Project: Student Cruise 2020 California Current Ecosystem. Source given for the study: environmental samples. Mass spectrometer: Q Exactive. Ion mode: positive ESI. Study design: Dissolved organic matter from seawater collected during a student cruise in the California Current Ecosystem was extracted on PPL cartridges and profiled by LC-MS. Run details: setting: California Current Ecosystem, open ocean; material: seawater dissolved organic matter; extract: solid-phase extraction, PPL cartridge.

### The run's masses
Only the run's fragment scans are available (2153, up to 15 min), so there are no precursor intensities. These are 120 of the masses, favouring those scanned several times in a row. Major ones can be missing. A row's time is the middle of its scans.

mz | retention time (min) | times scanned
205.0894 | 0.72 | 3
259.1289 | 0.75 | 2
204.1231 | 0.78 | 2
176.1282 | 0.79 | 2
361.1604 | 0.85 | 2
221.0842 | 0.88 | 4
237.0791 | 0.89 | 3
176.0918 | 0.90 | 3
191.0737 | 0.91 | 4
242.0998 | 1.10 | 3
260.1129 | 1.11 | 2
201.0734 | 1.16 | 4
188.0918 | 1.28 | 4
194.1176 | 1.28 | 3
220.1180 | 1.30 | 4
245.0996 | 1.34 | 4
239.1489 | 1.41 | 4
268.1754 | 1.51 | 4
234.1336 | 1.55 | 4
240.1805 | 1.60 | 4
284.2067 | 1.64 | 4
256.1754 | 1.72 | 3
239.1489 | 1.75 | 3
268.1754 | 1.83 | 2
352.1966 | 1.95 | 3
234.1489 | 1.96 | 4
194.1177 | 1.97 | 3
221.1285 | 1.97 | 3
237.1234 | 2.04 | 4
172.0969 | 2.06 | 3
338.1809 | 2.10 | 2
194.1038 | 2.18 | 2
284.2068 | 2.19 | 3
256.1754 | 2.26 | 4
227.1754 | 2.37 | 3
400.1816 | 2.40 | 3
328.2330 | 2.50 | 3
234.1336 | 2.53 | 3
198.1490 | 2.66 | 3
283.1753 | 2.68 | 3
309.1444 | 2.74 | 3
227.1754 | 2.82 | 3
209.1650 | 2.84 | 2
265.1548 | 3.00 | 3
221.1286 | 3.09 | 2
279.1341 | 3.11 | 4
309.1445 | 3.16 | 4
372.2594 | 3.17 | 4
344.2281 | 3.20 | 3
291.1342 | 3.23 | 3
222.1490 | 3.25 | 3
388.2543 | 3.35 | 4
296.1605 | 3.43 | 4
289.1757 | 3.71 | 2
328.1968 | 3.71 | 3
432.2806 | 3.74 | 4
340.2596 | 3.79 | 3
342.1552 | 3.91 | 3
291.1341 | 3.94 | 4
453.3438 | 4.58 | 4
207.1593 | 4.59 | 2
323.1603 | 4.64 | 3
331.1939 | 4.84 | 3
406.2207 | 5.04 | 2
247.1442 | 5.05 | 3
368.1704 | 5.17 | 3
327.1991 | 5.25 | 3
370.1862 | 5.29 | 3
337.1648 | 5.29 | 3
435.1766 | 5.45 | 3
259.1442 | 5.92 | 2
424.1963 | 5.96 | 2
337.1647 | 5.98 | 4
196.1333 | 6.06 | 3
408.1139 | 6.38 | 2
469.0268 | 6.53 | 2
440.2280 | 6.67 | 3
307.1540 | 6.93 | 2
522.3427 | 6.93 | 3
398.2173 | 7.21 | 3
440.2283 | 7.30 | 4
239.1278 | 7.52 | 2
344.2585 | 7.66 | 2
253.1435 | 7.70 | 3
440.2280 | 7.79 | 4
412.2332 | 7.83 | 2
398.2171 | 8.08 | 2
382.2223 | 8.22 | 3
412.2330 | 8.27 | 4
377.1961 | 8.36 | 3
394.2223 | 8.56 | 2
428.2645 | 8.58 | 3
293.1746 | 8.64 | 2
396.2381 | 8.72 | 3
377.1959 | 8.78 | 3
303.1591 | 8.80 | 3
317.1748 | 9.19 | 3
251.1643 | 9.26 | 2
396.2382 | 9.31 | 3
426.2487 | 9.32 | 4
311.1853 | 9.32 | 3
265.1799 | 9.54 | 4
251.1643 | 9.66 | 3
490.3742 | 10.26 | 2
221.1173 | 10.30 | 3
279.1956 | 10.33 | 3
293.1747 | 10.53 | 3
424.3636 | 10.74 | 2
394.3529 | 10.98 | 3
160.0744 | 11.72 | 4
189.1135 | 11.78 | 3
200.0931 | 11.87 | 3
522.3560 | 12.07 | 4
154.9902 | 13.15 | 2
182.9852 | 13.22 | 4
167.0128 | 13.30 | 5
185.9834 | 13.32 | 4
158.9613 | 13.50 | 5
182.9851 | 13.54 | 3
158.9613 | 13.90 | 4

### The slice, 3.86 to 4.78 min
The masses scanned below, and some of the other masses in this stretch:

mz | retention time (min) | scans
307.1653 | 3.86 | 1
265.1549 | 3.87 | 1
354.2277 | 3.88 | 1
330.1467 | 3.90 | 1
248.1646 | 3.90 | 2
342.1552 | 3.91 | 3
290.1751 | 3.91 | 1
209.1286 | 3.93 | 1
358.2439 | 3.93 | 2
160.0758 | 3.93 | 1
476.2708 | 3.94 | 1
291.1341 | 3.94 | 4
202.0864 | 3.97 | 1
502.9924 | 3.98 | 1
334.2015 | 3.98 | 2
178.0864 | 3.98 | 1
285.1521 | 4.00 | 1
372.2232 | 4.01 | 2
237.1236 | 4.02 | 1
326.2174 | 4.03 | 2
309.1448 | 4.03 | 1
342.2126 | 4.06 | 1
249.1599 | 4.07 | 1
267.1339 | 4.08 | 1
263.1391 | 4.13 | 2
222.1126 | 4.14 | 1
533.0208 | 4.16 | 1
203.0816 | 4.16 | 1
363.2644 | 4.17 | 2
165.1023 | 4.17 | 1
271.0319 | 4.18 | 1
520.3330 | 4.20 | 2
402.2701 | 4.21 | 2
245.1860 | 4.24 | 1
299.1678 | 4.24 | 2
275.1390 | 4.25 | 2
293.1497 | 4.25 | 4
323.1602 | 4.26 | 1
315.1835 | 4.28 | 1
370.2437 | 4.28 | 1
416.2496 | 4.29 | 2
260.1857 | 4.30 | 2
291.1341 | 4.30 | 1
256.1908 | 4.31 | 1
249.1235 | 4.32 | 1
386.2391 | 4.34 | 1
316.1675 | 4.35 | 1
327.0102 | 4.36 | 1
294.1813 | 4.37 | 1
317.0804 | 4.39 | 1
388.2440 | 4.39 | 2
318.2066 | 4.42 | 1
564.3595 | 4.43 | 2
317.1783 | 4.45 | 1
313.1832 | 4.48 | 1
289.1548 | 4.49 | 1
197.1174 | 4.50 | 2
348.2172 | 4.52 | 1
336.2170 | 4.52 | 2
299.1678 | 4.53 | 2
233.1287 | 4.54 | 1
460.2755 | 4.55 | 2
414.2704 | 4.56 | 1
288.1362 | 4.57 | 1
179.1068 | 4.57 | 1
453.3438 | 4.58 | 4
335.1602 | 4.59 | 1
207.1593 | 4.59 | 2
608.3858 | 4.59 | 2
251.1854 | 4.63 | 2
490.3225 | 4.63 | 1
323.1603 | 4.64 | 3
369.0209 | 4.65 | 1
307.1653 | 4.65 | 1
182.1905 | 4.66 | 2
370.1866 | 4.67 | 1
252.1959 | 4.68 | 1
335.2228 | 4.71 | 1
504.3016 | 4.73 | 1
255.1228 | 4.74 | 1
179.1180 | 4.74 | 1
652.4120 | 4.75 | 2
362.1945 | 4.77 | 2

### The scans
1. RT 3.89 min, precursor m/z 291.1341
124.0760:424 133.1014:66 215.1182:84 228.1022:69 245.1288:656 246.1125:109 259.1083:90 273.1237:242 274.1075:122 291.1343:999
Composition C15H19N2O4+; not identified further.
Peak formulas, by exact mass:
  291.1343 C15H19N2O4+ precursor
  274.1075 C15H16NO4+
  273.1237 C15H17N2O3+
  259.1083 C14H15N2O3+
  246.1125 C14H16NO3+
  245.1288 C14H17N2O2+
  228.1022 C14H14NO2+
  215.1182 C13H15N2O+
  124.0760 C7H10NO+

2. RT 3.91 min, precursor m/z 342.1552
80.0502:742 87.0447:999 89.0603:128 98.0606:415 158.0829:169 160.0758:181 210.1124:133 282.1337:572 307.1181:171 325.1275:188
Composition C16H24NO7+; not identified further.
Peak formulas, by exact mass:
  307.1181 C16H19O6+
  282.1337 C14H20NO5+
  210.1124 C11H16NO3+
  160.0758 C10H10NO+
  98.0606 C5H8NO+
  89.0603 C4H9O2+
  87.0447 C4H7O2+
  80.0502 C5H6N+

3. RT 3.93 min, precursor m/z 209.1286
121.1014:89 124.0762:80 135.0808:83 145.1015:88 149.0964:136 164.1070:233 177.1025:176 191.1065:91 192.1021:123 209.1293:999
Composition C11H17N2O2+; not identified further.
Peak formulas, by exact mass:
  209.1293 C11H17N2O2+ precursor
  192.1021 C11H14NO2+
  177.1025 C10H13N2O+
  164.1070 C10H14NO+
  149.0964 C10H13O+
  135.0808 C9H11O+
  124.0762 C7H10NO+

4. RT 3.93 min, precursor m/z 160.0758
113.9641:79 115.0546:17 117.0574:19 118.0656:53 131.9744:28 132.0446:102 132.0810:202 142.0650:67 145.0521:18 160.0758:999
Composition C10H10NO+; not identified further.
Peak formulas, by exact mass:
  160.0758 C10H10NO+ precursor
  142.0650 C10H8N+
  132.0810 C9H10N+
  132.0446 C8H6NO+
  118.0656 C8H8N+
  115.0546 C9H7+

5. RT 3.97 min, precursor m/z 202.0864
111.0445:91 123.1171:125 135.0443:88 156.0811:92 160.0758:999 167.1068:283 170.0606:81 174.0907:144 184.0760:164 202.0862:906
Composition C12H12NO2+; not identified further.
Peak formulas, by exact mass:
  202.0862 C12H12NO2+ precursor
  184.0760 C12H10NO+
  170.0606 C11H8NO+
  160.0758 C10H10NO+
  156.0811 C11H10N+
  135.0443 C8H7O2+
  111.0445 C6H7O2+

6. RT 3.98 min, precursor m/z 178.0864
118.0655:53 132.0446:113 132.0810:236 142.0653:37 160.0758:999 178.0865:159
C10H12NO2+; most likely C10H11NO2 as [M+H]+. No structure assigned.
Possible structures for C10H11NO2 [M+H]+ (probability):
  3-(2-hydroxyethyl)-1,3-dihydroindol-2-one, O=C1Nc2ccccc2C1CCO 0.06
  3-hydroxy-1,3,4,5-tetrahydro-1-benzazepin-2-one, O=C1Nc2ccccc2CCC1O 0.06
  3a-Hydroxyfuroindoline, OC12CCOC1Nc1ccccc12 0.04
  CC1c2ccccc2NC(=O)C1O (in silico) 0.03
  none of these 0.81
Peak formulas, by exact mass:
  178.0865 C10H12NO2+ precursor
  160.0758 C10H10NO+
  132.0810 C9H10N+
  132.0446 C8H6NO+
  118.0655 C8H8N+

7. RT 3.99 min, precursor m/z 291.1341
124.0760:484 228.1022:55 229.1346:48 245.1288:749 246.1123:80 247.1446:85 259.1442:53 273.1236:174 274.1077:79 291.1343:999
Composition C15H19N2O4+; not identified further.
Peak formulas, by exact mass:
  291.1343 C15H19N2O4+ precursor
  274.1077 C15H16NO4+
  273.1236 C15H17N2O3+
  247.1446 C14H19N2O2+
  245.1288 C14H17N2O2+
  229.1346 C14H17N2O+
  228.1022 C14H14NO2+
  124.0760 C7H10NO+

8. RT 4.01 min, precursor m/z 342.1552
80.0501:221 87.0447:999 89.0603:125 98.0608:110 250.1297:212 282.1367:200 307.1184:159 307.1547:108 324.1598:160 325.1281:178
Composition C16H24NO7+; not identified further.
Peak formulas, by exact mass:
  307.1184 C16H19O6+
  250.1297 C10H20NO6+
  89.0603 C4H9O2+
  87.0447 C4H7O2+

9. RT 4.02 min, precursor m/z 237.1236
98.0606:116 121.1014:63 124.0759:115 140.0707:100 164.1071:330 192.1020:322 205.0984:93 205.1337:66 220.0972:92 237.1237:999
Composition C12H17N2O3+; not identified further.
Peak formulas, by exact mass:
  237.1237 C12H17N2O3+ precursor
  220.0972 C12H14NO3+
  205.0984 C11H13N2O2+
  192.1020 C11H14NO2+
  164.1071 C10H14NO+
  140.0707 C7H10NO2+
  124.0759 C7H10NO+
  98.0606 C5H8NO+

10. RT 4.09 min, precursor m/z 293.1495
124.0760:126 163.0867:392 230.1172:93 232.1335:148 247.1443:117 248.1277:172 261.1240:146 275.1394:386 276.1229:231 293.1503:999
Composition C15H21N2O4+; not identified further.
Peak formulas, by exact mass:
  293.1503 C15H21N2O4+ precursor
  275.1394 C15H19N2O3+
  261.1240 C14H17N2O3+
  247.1443 C14H19N2O2+
  232.1335 C14H18NO2+
  163.0867 C9H11N2O+
  124.0760 C7H10NO+

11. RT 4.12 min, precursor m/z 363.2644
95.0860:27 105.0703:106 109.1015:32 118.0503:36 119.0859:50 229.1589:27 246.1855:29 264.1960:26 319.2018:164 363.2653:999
Best ion formula, uncertain: C21H35N2O3+.
Peak formulas, by exact mass:
  363.2653 C21H35N2O3+ precursor
  319.2018 C18H27N2O3+
  264.1960 C16H26NO2+
  246.1855 C16H24NO+
  229.1589 C16H21O+
  119.0859 C9H11+
  118.0503 C4H8NO3+
  109.1015 C8H13+
  105.0703 C8H9+
  95.0860 C7H11+

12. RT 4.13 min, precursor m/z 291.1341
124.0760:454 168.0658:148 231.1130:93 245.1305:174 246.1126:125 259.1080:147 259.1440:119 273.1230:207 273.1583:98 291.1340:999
Composition C15H19N2O4+; not identified further.
Peak formulas, by exact mass:
  291.1340 C15H19N2O4+ precursor
  259.1080 C14H15N2O3+
  246.1126 C14H16NO3+
  231.1130 C13H15N2O2+
  168.0658 C8H10NO3+
  124.0760 C7H10NO+

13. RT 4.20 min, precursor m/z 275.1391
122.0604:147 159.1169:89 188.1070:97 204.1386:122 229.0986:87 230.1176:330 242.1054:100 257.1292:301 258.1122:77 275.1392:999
Composition C15H19N2O3+; not identified further.
Peak formulas, by exact mass:
  275.1392 C15H19N2O3+ precursor
  257.1292 C15H17N2O2+
  242.1054 C14H14N2O2+•
  230.1176 C14H16NO2+
  229.0986 C13H13N2O2+
  204.1386 C13H18NO+
  188.1070 C12H14NO+
  159.1169 C12H15+
  122.0604 C7H8NO+

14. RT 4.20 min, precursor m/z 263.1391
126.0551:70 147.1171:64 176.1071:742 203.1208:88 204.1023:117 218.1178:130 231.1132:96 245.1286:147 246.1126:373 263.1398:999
Composition C14H19N2O3+; not identified further.
Peak formulas, by exact mass:
  263.1398 C14H19N2O3+ precursor
  246.1126 C14H16NO3+
  245.1286 C14H17N2O2+
  231.1132 C13H15N2O2+
  218.1178 C13H16NO2+
  204.1023 C12H14NO2+
  176.1071 C11H14NO+
  147.1171 C11H15+
  126.0551 C6H8NO2+

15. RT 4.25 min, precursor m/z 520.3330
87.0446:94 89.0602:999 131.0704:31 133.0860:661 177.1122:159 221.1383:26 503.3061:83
[M+NH4]+ of undecaethylene glycol (C22H46O12); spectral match. OCCOCCOCCOCCOCCOCCOCCOCCOCCOCCOCCO. Belongs to Organic oxygen compounds / Organooxygen compounds.
Peak formulas, by exact mass:
  221.1383 C10H21O5+ from *CCOCCOCCOCCOCCO
  177.1122 C8H17O4+ from *CCOCCOCCOCCO
  131.0704 C6H11O3+
  89.0602 C4H9O2+ from *CCOCCO
  87.0446 C4H7O2+

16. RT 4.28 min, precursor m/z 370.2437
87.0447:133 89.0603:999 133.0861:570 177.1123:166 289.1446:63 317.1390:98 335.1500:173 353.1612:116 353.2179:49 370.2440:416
C16H36NO8+; most likely C16H32O8 as [M+NH4]+. No structure assigned.
Possible structures (probability):
  1,4,7,10,13,16,19,22-octaoxacyclotetracosane, C1COCCOCCOCCOCCOCCOCCOCCO1 as [M+NH4]+ 0.35
  NCCOCCOCCOCCOCCOCCOCCOCCO as [M+H]+ 0.04
  none of these 0.61
Peak formulas, by exact mass:
  370.2440 C16H36NO8+ precursor
  353.2179 C16H33O8+
  177.1123 C8H17O4+
  89.0603 C4H9O2+
  87.0447 C4H7O2+

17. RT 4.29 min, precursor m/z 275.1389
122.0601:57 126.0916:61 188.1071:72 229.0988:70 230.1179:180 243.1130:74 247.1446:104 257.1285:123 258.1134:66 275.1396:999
Best ion formula, uncertain: C15H19N2O3+.
Peak formulas, by exact mass:
  275.1396 C15H19N2O3+ precursor
  258.1134 C15H16NO3+
  257.1285 C15H17N2O2+
  247.1446 C14H19N2O2+
  243.1130 C14H15N2O2+
  230.1179 C14H16NO2+
  229.0988 C13H13N2O2+
  188.1071 C12H14NO+
  126.0916 C7H12NO+
  122.0601 C7H8NO+

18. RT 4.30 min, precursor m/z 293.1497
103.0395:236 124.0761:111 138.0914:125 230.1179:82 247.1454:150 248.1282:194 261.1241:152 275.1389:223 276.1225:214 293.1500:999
Composition C15H21N2O4+; not identified further.
Possible structures for C15H20N2O4 [M+H]+ (probability):
  Bripiodionen, CC(C)C1OC(=C2C(=O)C(CC(N)=O)N=C2O)C=CC1C 0.08
  Epiderstatin, CC1CC(C)C(O)=NC1=CC(=O)CC1CC(=O)N=C(O)C1 0.04
  none of these 0.88
Peak formulas, by exact mass:
  293.1500 C15H21N2O4+ precursor
  261.1241 C14H17N2O3+
  248.1282 C14H18NO3+
  247.1454 C14H19N2O2+
  230.1179 C14H16NO2+
  138.0914 C8H12NO+
  124.0761 C7H10NO+
  103.0395 C4H7O3+

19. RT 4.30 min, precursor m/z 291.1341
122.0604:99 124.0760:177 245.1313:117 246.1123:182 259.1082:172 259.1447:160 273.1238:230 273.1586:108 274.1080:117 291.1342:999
Composition C15H19N2O4+; not identified further.
Peak formulas, by exact mass:
  291.1342 C15H19N2O4+ precursor
  274.1080 C15H16NO4+
  273.1238 C15H17N2O3+
  259.1082 C14H15N2O3+
  124.0760 C7H10NO+
  122.0604 C7H8NO+

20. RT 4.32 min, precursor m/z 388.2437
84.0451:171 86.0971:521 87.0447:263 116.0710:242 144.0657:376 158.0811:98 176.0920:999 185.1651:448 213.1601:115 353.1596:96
Neutral losses: C8H13NO5 to 185.1651. By mass alone: 144.0657 C6H10NO3+, 116.0710 C5H10NO2+, 87.0447 C4H7O2+, 86.0971 C5H12N+, 84.0451 C4H6NO+. Tentative formulas, best first: C18H34N3O6+ 0.09. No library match.

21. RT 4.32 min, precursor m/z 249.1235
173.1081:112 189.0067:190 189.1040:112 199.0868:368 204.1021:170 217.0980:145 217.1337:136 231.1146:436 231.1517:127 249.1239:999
Best ion formula, uncertain: C13H17N2O3+.
Peak formulas, by exact mass:
  249.1239 C13H17N2O3+ precursor
  231.1146 C13H15N2O2+
  217.0980 C12H13N2O2+
  204.1021 C12H14NO2+
  199.0868 C12H11N2O+
  173.1081 C11H13N2+

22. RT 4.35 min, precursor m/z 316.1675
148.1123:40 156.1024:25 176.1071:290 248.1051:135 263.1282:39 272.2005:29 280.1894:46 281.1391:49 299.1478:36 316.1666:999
Neutral losses: C5H8 to 248.1051. By mass alone: 156.1024 C8H14NO2+, 148.1123 C10H14N+. Formula: undetermined. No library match.

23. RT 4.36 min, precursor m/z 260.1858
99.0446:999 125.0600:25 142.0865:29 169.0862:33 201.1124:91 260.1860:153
Composition C13H26NO4+; not identified further.
Possible structures for C13H26NO4 [M]+ (probability):
  [4-carboxy-3-(3-methylbutanoyloxy)butyl]-trimethylazanium, CC(C)CC(=O)OC(CC[N+](C)(C)C)CC(=O)O 0.08
  (4-carboxy-3-pentanoyloxybutyl)-trimethylazanium, CCCCC(=O)OC(CC[N+](C)(C)C)CC(=O)O 0.05
  none of these 0.87
Peak formulas, by exact mass:
  260.1860 C13H26NO4+ precursor
  201.1124 C10H17O4+
  99.0446 C5H7O2+

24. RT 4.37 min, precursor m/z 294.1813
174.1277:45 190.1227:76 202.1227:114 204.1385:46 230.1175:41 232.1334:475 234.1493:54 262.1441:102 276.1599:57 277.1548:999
Best ion formula, uncertain: C15H24N3O3+.
Peak formulas, by exact mass:
  277.1548 C15H21N2O3+
  234.1493 C14H20NO2+
  232.1334 C14H18NO2+
  230.1175 C14H16NO2+
  204.1385 C13H18NO+
  202.1227 C13H16NO+
  190.1227 C12H16NO+
  174.1277 C12H16N+

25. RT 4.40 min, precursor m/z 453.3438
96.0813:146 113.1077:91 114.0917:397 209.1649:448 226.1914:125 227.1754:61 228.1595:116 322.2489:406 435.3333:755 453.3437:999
Composition C24H45N4O4+; not identified further. Likely class: Lactams.
Peak formulas, by exact mass:
  453.3437 C24H45N4O4+ precursor
  435.3333 C24H43N4O3+
  228.1595 C12H22NO3+
  227.1754 C12H23N2O2+
  226.1914 C12H24N3O+
  209.1649 C12H21N2O+
  114.0917 C6H12NO+
  113.1077 C6H13N2+
  96.0813 C6H10N+

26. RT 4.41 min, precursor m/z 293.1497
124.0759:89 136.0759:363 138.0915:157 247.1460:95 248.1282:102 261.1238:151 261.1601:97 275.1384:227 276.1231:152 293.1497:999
Composition C15H21N2O4+; not identified further.
Peak formulas, by exact mass:
  293.1497 C15H21N2O4+ precursor
  276.1231 C15H18NO4+
  261.1238 C14H17N2O3+
  248.1282 C14H18NO3+
  138.0915 C8H12NO+
  136.0759 C8H10NO+
  124.0759 C7H10NO+

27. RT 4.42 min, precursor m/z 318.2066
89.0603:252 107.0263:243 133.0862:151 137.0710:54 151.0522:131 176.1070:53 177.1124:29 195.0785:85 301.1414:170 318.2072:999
Best ion formula, uncertain: C19H28NO3+. This ion alone may not settle the call.

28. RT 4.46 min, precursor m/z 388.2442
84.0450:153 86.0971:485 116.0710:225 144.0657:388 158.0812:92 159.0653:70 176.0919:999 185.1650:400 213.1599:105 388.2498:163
C18H34N3O6+; most likely C18H33N3O6 as [M+H]+. No structure assigned. Likely class: Polypeptides.
Peak formulas, by exact mass:
  388.2498 C18H34N3O6+ precursor
  213.1599 C11H21N2O2+
  185.1650 C10H21N2O+
  176.0919 C7H14NO4+
  159.0653 C7H11O4+
  158.0812 C7H12NO3+
  144.0657 C6H10NO3+
  116.0710 C5H10NO2+
  86.0971 C5H12N+
  84.0450 C4H6NO+

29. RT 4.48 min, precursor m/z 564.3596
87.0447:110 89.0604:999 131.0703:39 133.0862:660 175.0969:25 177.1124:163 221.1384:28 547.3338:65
Level 2: dodecaethylene glycol | C24H50O13 | [M+NH4]+ | OCCOCCOCCOCCOCCOCCOCCOCCOCCOCCOCCOCCO. (Organooxygen compounds).
Peak formulas, by exact mass:
  547.3338 C24H51O13+
  221.1384 C10H21O5+ from *CCOCCOCCOCCOCCO
  177.1124 C8H17O4+ from *CCOCCOCCOCCO
  175.0969 C8H15O4+
  131.0703 C6H11O3+
  89.0604 C4H9O2+ from *CCOCCO
  87.0447 C4H7O2+

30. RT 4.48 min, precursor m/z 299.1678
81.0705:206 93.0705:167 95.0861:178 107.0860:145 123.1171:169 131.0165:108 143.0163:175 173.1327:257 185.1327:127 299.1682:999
Best ion formula, uncertain: C16H27O3S+.
Peak formulas, by exact mass:
  299.1682 C16H27O3S+ precursor
  185.1327 C14H17+
  173.1327 C13H17+
  143.0163 C6H7O2S+
  131.0165 C5H7O2S+
  123.1171 C9H15+
  107.0860 C8H11+
  95.0861 C7H11+
  93.0705 C7H9+
  81.0705 C6H9+

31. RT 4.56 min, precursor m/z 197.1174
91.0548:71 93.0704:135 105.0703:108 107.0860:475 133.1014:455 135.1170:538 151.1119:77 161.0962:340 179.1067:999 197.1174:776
[M+H]+, C11H16O3, O1C(=O)C=C2C(C)(C)CC(O)CC12C, Loliolide [level 2]. (Organoheterocyclic compounds / Benzofurans).
Peak formulas, by exact mass:
  197.1174 C11H17O3+ precursor
  179.1067 C11H15O2+
  161.0962 C11H13O+
  151.1119 C10H15O+
  135.1170 C10H15+
  107.0860 C8H11+
  105.0703 C8H9+
  93.0704 C7H9+
  91.0548 C7H7+

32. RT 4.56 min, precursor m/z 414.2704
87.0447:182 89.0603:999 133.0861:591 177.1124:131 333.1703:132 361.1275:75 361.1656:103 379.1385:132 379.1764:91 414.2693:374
C18H40NO9+; most likely C18H36O9 as [M+NH4]+. No structure assigned.
Possible structures (probability):
  C=COCCOCCOCCOCCOCCOCCOCCOCCO as [M+NH4]+ 0.13
  NCCOCCOCCOCCOCCOCCOCCOCCOCCO as [M+H]+ 0.08
  none of these 0.79
Peak formulas, by exact mass:
  414.2693 C18H40NO9+ precursor
  177.1124 C8H17O4+
  89.0603 C4H9O2+
  87.0447 C4H7O2+

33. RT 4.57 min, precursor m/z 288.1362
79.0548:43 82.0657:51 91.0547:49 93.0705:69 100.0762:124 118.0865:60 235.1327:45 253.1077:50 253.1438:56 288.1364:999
By mass alone: 118.0865 C5H12NO2+, 100.0762 C5H10NO+, 93.0705 C7H9+, 91.0547 C7H7+, 82.0657 C5H8N+, 79.0548 C6H7+. Formula: undetermined. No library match.

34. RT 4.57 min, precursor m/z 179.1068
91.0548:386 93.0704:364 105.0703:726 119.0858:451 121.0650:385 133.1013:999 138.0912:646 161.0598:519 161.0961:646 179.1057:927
Comes out with scan 31, and the two masses fit one molecule, C11H16O3, as [M+H]+ there and [M+H-H2O]+ here. The ion is then C11H15O2+.
Possible structures (probability):
  Loliolide, CC1(C)CC(O)CC2(C)OC(=O)C=C12 as [M+H-H2O]+ 0.19
  4a,7-dimethyl-6,8a-dihydro-5H-chromen-2-one, CC1=CC2OC(=O)C=CC2(C)CC1 as [M+H]+ 0.04
  none of these 0.77
Peak formulas, by exact mass:
  179.1057 C11H15O2+ precursor
  161.0961 C11H13O+
  121.0650 C8H9O+
  119.0858 C9H11+
  105.0703 C8H9+
  93.0704 C7H9+
  91.0548 C7H7+

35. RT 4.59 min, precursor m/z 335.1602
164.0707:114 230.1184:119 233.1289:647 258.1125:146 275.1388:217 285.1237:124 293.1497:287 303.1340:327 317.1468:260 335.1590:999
Neutral losses: CH4O to 303.1340, C2H2O to 293.1497, C2H4O2 to 275.1388. Formula: undetermined. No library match.

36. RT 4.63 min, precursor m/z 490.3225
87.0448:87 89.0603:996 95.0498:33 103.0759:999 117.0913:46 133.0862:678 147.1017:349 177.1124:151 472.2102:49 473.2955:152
Likely COCCOCCOCCOCCOCCOCCOCCOCCOCCOCCO (C21H44O11, [M+NH4]+). Likely class: Organooxygen compounds.
Possible structures for C21H44O11 [M+NH4]+ (probability):
  COCCOCCOCCOCCOCCOCCOCCOCCOCCOCCO 0.74
  none of these 0.26
Peak formulas, by exact mass:
  177.1124 C8H17O4+
  147.1017 C7H15O3+ from *CCOCCOCCOC
  117.0913 C6H13O2+
  103.0759 C5H11O2+ from *CCOCCOC
  89.0603 C4H9O2+
  87.0448 C4H7O2+

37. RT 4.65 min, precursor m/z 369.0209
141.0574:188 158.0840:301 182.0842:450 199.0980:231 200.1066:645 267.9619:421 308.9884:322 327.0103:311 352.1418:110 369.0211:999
Neutral losses: C2H2O to 327.0103. Formula: undetermined. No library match.

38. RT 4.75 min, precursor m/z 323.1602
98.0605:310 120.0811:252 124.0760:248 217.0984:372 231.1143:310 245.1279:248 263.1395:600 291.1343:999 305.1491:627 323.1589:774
Neutral losses: CH4O to 291.1343, C2H4O2 to 263.1395, C8H13NO5 to 120.0811. By mass alone: 124.0760 C7H10NO+, 120.0811 C8H10N+, 98.0605 C5H8NO+. Formula: undetermined. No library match.

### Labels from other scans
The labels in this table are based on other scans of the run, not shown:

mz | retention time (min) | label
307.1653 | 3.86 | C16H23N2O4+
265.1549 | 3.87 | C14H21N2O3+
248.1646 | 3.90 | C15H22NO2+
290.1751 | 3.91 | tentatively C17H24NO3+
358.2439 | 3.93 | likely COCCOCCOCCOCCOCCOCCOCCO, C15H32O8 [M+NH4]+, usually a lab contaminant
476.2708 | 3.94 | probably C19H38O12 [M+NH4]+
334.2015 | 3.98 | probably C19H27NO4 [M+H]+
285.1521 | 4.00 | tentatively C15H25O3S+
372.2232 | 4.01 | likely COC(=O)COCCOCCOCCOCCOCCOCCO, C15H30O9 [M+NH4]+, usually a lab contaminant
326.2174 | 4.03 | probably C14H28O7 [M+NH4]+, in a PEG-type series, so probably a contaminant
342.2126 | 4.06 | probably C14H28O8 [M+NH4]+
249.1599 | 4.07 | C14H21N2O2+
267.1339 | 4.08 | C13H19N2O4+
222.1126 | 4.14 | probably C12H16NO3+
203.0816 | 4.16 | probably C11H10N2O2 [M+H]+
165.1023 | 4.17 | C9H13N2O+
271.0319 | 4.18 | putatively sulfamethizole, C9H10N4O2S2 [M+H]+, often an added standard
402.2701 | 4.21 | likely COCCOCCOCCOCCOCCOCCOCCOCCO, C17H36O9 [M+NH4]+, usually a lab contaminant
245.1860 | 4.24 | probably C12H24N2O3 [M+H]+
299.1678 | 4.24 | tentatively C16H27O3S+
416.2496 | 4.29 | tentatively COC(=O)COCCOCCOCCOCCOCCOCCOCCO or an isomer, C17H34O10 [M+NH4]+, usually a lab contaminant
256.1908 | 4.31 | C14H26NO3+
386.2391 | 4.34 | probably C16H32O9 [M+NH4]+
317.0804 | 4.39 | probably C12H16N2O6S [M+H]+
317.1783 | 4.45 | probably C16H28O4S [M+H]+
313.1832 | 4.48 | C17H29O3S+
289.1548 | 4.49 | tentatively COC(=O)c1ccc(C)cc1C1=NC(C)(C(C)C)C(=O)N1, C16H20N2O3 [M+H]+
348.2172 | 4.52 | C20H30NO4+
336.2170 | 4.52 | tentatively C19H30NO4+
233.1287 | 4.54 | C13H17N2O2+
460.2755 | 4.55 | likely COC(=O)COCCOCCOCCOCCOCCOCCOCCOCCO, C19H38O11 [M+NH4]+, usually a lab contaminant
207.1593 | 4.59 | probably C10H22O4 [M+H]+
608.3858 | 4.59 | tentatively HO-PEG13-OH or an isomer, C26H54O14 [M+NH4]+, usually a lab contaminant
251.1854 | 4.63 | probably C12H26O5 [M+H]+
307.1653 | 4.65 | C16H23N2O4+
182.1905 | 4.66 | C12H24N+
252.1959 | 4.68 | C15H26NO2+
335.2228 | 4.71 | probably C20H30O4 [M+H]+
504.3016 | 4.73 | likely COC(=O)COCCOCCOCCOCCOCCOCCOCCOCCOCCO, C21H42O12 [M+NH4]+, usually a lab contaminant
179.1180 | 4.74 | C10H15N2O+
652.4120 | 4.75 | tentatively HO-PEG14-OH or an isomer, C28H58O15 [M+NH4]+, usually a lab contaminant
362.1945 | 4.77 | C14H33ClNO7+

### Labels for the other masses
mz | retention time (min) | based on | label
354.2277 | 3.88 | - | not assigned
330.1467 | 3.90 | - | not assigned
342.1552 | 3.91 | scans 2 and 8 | C16H24NO7+
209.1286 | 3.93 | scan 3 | C11H17N2O2+
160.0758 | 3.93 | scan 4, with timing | probably [M+H-H2O]+ of the molecule that gives 178.0864 (C10H11NO2)
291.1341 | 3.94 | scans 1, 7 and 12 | C15H19N2O4+
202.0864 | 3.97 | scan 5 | C12H12NO2+
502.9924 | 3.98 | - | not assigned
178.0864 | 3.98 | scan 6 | probably C10H11NO2 [M+H]+
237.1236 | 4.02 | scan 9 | C12H17N2O3+
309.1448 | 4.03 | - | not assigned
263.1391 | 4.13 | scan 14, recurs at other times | C14H19N2O3+ (perhaps background, or a peak's tail)
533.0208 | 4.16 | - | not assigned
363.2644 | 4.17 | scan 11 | tentatively C21H35N2O3+
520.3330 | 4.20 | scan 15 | putatively undecaethylene glycol, C22H46O12 [M+NH4]+, usually a lab contaminant
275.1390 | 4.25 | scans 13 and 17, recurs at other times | C15H19N2O3+ (perhaps background, or a peak's tail)
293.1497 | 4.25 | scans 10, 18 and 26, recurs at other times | C15H21N2O4+ (perhaps background, or a peak's tail)
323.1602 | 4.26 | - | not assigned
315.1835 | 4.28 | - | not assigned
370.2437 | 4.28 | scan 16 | probably C16H32O8 [M+NH4]+, in a PEG-type series, so probably a contaminant
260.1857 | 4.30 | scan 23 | C13H26NO4+
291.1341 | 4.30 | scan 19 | C15H19N2O4+
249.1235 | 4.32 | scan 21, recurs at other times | tentatively C13H17N2O3+ (perhaps background, or a peak's tail)
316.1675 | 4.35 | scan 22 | not assigned
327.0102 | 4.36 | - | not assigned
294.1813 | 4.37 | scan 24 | tentatively C15H24N3O3+
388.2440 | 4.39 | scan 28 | probably C18H33N3O6 [M+H]+
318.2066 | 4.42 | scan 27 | tentatively C19H28NO3+
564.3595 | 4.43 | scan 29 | putatively dodecaethylene glycol, C24H50O13 [M+NH4]+, usually a lab contaminant
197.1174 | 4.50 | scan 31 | putatively Loliolide, C11H16O3 [M+H]+
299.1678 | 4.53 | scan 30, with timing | probably [M+H-H2O]+ of the molecule that gives 317.1783 (C16H28O4S)
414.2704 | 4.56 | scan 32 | probably C18H36O9 [M+NH4]+, in a PEG-type series, so probably a contaminant
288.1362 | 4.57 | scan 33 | not assigned
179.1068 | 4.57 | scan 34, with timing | probably [M+H-H2O]+ of the molecule that gives 197.1174 (putatively Loliolide)
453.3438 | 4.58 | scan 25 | C24H45N4O4+
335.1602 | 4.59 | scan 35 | not assigned
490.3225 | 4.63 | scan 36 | likely COCCOCCOCCOCCOCCOCCOCCOCCOCCOCCO, C21H44O11 [M+NH4]+, usually a lab contaminant
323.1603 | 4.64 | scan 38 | not assigned
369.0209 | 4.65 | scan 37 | not assigned
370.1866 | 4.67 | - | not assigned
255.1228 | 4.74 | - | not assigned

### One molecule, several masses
- At 3.98 min, 2 masses probably come from one molecule, C10H11NO2: 178.0864 [M+H]+ and 160.0758 [M+H-H2O]+.
- At 4.45 min, 2 masses probably come from one molecule, C16H28O4S: 317.1783 [M+H]+ and 299.1678 [M+H-H2O]+.
- At 4.50 min, 2 masses probably come from one molecule, putatively Loliolide (C11H16O3): 197.1174 [M+H]+ and 179.1068 [M+H-H2O]+.